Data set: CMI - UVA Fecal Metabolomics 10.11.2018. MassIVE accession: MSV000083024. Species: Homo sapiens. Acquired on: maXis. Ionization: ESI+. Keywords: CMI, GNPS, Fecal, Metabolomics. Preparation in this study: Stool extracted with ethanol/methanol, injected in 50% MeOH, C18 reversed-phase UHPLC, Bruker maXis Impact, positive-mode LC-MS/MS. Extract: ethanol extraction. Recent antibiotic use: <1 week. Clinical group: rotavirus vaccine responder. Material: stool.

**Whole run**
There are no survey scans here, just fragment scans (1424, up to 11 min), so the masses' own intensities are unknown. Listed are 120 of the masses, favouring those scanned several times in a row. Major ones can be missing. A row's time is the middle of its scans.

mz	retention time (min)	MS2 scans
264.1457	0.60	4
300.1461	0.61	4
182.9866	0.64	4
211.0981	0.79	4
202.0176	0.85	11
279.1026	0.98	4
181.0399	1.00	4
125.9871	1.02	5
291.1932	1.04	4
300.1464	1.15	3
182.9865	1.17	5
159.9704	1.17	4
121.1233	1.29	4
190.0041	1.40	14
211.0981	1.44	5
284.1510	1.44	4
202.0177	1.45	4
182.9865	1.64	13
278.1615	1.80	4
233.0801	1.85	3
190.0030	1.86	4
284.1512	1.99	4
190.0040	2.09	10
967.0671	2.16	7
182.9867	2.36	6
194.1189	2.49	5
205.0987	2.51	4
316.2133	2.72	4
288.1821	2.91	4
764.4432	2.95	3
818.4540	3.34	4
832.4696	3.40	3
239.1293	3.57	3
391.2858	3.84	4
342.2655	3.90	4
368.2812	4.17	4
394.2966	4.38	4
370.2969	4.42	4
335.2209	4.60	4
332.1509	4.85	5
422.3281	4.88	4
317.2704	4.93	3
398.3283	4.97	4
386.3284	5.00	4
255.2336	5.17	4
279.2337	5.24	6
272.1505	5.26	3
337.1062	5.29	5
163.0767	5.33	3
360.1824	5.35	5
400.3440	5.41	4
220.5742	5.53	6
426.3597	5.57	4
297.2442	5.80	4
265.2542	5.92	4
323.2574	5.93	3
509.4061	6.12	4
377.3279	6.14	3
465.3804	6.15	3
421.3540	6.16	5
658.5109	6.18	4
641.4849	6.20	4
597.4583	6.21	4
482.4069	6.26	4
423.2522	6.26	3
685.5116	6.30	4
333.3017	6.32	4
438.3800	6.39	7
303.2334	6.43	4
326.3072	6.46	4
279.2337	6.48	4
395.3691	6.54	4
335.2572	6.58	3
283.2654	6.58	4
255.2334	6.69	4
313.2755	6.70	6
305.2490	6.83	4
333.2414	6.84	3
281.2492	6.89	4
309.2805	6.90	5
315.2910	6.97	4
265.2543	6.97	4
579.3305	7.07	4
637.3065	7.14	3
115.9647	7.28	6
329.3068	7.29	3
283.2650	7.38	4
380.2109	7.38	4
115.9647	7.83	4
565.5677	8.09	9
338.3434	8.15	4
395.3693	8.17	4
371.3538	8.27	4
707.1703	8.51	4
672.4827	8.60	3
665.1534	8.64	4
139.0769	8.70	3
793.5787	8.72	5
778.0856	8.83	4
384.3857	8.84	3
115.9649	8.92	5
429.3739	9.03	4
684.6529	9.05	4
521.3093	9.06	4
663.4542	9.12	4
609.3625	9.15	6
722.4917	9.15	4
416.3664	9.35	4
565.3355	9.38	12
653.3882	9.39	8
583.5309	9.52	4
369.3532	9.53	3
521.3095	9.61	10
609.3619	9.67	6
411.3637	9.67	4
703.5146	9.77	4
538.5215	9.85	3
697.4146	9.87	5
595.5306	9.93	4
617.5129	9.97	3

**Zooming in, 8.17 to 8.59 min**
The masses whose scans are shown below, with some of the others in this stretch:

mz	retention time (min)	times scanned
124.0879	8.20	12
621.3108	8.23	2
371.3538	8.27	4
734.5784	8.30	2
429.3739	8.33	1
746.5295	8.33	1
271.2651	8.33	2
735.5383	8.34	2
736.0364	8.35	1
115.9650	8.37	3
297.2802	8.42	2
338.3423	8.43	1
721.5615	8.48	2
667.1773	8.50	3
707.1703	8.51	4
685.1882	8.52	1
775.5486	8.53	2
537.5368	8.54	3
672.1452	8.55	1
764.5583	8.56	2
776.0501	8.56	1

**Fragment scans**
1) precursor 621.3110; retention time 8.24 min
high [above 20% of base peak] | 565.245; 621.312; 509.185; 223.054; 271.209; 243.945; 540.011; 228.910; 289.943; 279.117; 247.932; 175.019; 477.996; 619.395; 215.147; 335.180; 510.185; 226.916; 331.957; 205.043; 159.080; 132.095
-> Ion formula probably C33H51O7P2+. This scan alone may not settle the call.

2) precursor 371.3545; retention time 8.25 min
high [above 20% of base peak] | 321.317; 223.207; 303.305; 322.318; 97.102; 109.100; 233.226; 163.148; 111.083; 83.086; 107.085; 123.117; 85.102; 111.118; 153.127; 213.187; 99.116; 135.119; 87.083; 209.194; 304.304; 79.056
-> Ion formula probably C23H47O3+.

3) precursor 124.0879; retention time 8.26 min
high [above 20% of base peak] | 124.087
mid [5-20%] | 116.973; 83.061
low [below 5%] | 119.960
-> Ion formula probably C6H10N3+.

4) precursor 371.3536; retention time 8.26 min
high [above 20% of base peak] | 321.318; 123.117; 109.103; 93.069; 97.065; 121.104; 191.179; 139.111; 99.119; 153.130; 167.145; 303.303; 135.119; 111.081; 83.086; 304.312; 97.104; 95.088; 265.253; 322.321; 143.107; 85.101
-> The ion is C23H47O3+. This scan alone may not settle the call.

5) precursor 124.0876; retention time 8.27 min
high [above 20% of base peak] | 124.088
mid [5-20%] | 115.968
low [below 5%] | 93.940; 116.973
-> Likely formula C6H9N3 ([M+H]+, ion C6H10N3+).

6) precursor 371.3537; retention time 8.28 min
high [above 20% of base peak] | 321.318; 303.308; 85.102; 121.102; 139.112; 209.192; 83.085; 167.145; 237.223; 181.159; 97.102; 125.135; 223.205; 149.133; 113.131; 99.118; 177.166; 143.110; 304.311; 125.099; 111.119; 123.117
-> Likely formula C23H46O3 ([M+H]+, ion C23H47O3+).
Structure candidates for C23H46O3 [M+H]+, most likely first:
  Methyl 22-hydroxydocosanoate, COC(=O)CCCCCCCCCCCCCCCCCCCCCO (10%)
  methyl 12-hydroxydocosanoate, CCCCCCCCCCC(O)CCCCCCCCCCC(=O)OC (6%)
  methyl 17-hydroxydocosanoate, CCCCCC(O)CCCCCCCCCCCCCCCC(=O)OC (5%)
  methyl 11-hydroxydocosanoate, CCCCCCCCCCCC(O)CCCCCCCCCC(=O)OC (4%)
  methyl 13-hydroxydocosanoate, CCCCCCCCCC(O)CCCCCCCCCCCC(=O)OC (3%)
  none of these (72%)
Annotated peaks:
  83.085 C6H11+
  85.102 C6H13+
  97.102 C7H13+
  99.118 C7H15+
  111.119 C8H15+
  121.102 C9H13+
  123.117 C9H15+
  139.112 C9H15O+
  149.133 C11H17+
  167.145 C11H19O+
  177.166 C13H21+
  181.159 C12H21O+
  303.308 C22H39+
  321.318 C22H41O+

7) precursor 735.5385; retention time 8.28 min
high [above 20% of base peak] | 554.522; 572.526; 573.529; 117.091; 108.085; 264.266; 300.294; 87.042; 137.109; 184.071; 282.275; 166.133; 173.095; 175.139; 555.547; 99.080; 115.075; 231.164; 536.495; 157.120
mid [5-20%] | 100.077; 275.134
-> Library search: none. No formula scored well. Fragments with one fitting formula: 137.109 C8H13N2+.

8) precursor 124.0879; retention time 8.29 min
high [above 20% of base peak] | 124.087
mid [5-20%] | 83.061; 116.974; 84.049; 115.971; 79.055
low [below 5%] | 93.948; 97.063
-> Ion formula probably C6H10N3+.

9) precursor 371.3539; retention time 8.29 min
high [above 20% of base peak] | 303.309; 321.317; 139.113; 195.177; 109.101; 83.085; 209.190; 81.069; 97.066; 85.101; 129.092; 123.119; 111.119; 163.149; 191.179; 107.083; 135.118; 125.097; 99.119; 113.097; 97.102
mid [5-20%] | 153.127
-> Likely formula C23H46O3 ([M+H]+, ion C23H47O3+).
Structure candidates for C23H46O3 [M+H]+, most likely first:
  Methyl 22-hydroxydocosanoate, COC(=O)CCCCCCCCCCCCCCCCCCCCCO (10%)
  methyl 12-hydroxydocosanoate, CCCCCCCCCCC(O)CCCCCCCCCCC(=O)OC (6%)
  methyl 17-hydroxydocosanoate, CCCCCC(O)CCCCCCCCCCCCCCCC(=O)OC (5%)
  methyl 11-hydroxydocosanoate, CCCCCCCCCCCC(O)CCCCCCCCCC(=O)OC (4%)
  methyl 13-hydroxydocosanoate, CCCCCCCCCC(O)CCCCCCCCCCCC(=O)OC (3%)
  none of these (72%)
Annotated peaks:
  81.069 C6H9+
  83.085 C6H11+
  85.101 C6H13+
  97.066 C6H9O+
  97.102 C7H13+
  99.119 C7H15+
  109.101 C8H13+
  111.119 C8H15+
  113.097 C7H13O+
  125.097 C8H13O+
  129.092 C7H13O2+
  135.118 C10H15+
  139.113 C9H15O+
  163.149 C12H19+
  303.309 C22H39+
  321.317 C22H41O+

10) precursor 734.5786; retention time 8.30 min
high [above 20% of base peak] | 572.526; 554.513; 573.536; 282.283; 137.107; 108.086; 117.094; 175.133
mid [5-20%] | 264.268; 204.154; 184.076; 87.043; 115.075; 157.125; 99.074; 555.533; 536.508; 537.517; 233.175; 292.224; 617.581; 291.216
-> Likely formula C40H79NO10 ([M+H]+, ion C40H80NO10+). This scan alone may not settle the call.
Annotated peaks:
  115.075 C6H11O2+
  184.076 C12H10NO+
  233.175 C12H25O4+
  282.283 C18H36NO+
  536.508 C34H66NO3+ loss of C6H14O7
  554.513 C38H66O2+•
  572.526 C34H70NO5+ loss of C6H10O5

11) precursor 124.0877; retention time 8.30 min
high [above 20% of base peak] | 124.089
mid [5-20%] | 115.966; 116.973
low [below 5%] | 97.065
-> Ion formula probably C6H10N3+.

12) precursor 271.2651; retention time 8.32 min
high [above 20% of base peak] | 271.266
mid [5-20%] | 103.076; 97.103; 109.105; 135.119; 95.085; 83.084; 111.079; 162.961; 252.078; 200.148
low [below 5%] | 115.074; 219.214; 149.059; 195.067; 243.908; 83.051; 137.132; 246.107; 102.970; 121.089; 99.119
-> The ion is C17H35O2+.

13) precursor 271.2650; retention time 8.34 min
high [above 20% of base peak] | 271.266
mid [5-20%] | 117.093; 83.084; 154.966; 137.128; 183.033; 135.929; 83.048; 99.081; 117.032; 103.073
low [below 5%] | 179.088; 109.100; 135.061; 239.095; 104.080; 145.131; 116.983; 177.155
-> Ion formula probably C17H35O2+.

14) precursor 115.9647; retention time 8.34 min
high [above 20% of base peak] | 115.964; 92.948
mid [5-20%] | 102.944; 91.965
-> Reads as inorganic or metal-containing ion. This scan alone may not settle the call.

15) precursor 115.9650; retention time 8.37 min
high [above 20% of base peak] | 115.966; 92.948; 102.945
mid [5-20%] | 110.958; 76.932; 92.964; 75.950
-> Reads as inorganic or metal-containing ion.

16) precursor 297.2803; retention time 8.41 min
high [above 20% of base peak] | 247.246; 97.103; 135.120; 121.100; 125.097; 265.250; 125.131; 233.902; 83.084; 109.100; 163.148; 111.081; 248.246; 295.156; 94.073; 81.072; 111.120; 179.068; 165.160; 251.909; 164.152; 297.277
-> The ion is C19H37O2+. Some main peaks are unassigned, so the spectrum may be mixed.

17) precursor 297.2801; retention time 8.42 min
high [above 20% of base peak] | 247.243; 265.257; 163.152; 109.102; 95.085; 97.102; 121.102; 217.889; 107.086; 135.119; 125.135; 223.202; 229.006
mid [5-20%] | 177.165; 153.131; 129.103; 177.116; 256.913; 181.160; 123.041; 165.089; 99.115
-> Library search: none. No formula scored well. Fragments with one fitting formula: 109.102 C8H13+, 97.102 C7H13+.

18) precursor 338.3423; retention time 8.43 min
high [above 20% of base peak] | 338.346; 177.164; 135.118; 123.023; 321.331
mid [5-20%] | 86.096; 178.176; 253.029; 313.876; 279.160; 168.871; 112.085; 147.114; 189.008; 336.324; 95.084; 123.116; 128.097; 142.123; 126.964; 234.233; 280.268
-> Ion formula probably C22H44NO+. This scan alone may not settle the call.

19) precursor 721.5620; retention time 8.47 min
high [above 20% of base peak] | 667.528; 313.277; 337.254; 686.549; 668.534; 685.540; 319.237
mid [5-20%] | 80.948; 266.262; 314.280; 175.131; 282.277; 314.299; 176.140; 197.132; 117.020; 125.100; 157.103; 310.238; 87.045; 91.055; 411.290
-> The ion is C43H77O8+. This scan alone may not settle the call.

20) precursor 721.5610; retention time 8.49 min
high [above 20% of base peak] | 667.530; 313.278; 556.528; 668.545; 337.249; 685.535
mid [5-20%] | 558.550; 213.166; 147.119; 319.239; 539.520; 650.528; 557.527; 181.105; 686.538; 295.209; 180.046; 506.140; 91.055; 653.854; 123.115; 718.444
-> Ion formula probably C43H77O8+. This scan alone may not settle the call.
Annotated peaks:
  91.055 C7H7+
  147.119 C11H15+
  213.166 C16H21+
  295.209 C21H27O+
  313.278 C19H37O3+
  539.520 C38H67O+ loss of C5H10O7
  556.528 C38H68O2+•
  650.528 C43H70O4+•
  667.530 C43H71O5+ loss of 3 H2O
  668.545 C43H72O5+•

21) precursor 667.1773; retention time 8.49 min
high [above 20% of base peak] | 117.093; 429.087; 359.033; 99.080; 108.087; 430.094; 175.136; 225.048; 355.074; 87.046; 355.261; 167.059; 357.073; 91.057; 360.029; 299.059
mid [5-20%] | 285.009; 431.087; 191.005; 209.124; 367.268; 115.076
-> Reads as siloxane background ion. This scan alone may not settle the call.

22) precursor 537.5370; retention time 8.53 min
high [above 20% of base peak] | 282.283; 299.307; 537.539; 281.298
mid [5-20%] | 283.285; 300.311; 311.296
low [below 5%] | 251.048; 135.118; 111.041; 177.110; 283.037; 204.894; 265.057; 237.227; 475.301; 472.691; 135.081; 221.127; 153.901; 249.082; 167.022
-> [M+H]+ of C34H68N2O2; a weak lead is N-[2-(hexadecanoylamino)ethyl]hexadecanamide, CCCCCCCCCCCCCCCC(=O)NCCNC(=O)CCCCCCCCCCCCCCC or something close to it. Class: Fatty Acyls.
Annotated peaks:
  281.298 C18H37N2+
  282.283 C18H36NO+
  299.307 C18H39N2O+
  311.296 C20H39O2+
  537.539 precursor

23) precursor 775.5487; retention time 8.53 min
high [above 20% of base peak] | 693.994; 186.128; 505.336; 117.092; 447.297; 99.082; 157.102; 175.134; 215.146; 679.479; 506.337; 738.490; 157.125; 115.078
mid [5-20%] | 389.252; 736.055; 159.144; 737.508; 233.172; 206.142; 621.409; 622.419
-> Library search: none. No formula scored well. Fragments with one fitting formula: 157.102 C12H13+, 99.082 C6H11O+.

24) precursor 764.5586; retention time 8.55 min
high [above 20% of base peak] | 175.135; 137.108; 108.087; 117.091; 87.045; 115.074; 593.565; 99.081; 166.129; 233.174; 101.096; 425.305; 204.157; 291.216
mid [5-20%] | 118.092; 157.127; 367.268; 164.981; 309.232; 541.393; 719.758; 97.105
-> Ion formula probably C44H79NO7P+. This scan alone may not settle the call.

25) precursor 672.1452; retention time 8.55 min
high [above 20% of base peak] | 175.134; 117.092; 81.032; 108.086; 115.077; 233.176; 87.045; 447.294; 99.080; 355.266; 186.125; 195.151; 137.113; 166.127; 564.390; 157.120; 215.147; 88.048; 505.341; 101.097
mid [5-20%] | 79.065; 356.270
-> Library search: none. No formula scored well. Fragments with one fitting formula: 115.077 C6H11O2+, 101.097 C6H13O+, 87.045 C4H7O2+.

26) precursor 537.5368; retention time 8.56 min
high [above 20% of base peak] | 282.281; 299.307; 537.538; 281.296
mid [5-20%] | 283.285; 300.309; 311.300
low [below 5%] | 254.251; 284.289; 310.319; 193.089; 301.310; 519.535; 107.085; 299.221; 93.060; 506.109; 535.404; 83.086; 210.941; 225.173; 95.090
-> [M+H]+ of C34H68N2O2; a weak lead is N-[2-(hexadecanoylamino)ethyl]hexadecanamide, CCCCCCCCCCCCCCCC(=O)NCCNC(=O)CCCCCCCCCCCCCCC or something close to it. Class: Fatty Acyls.
Annotated peaks:
  254.251 C16H32NO+
  281.296 C18H37N2+
  282.281 C18H36NO+
  299.307 C18H39N2O+
  537.538 precursor

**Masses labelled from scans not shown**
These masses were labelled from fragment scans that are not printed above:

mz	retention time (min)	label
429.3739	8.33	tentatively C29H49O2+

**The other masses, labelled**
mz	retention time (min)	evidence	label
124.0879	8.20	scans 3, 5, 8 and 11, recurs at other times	probably C6H9N3 [M+H]+ (perhaps background, or a peak's tail)
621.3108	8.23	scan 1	tentatively C33H51O7P2+
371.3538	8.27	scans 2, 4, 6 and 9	probably C23H46O3 [M+H]+
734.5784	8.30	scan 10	probably C40H79NO10 [M+H]+
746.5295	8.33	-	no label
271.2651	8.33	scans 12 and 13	probably C17H35O2+
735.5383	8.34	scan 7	no label
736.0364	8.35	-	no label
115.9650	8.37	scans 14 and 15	probably an inorganic or metal-containing ion
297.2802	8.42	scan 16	probably C19H37O2+ (the spectrum may be mixed)
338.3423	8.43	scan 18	tentatively C22H44NO+
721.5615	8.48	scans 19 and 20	probably C43H77O8+
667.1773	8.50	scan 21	probably a siloxane background ion
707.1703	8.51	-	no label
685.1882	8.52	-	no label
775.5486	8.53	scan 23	no label
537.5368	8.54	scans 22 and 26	tentatively N-[2-(hexadecanoylamino)ethyl]hexadecanamide or an isomer, C34H68N2O2 [M+H]+, usually a lab contaminant
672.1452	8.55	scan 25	no label
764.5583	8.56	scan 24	tentatively C44H79NO7P+
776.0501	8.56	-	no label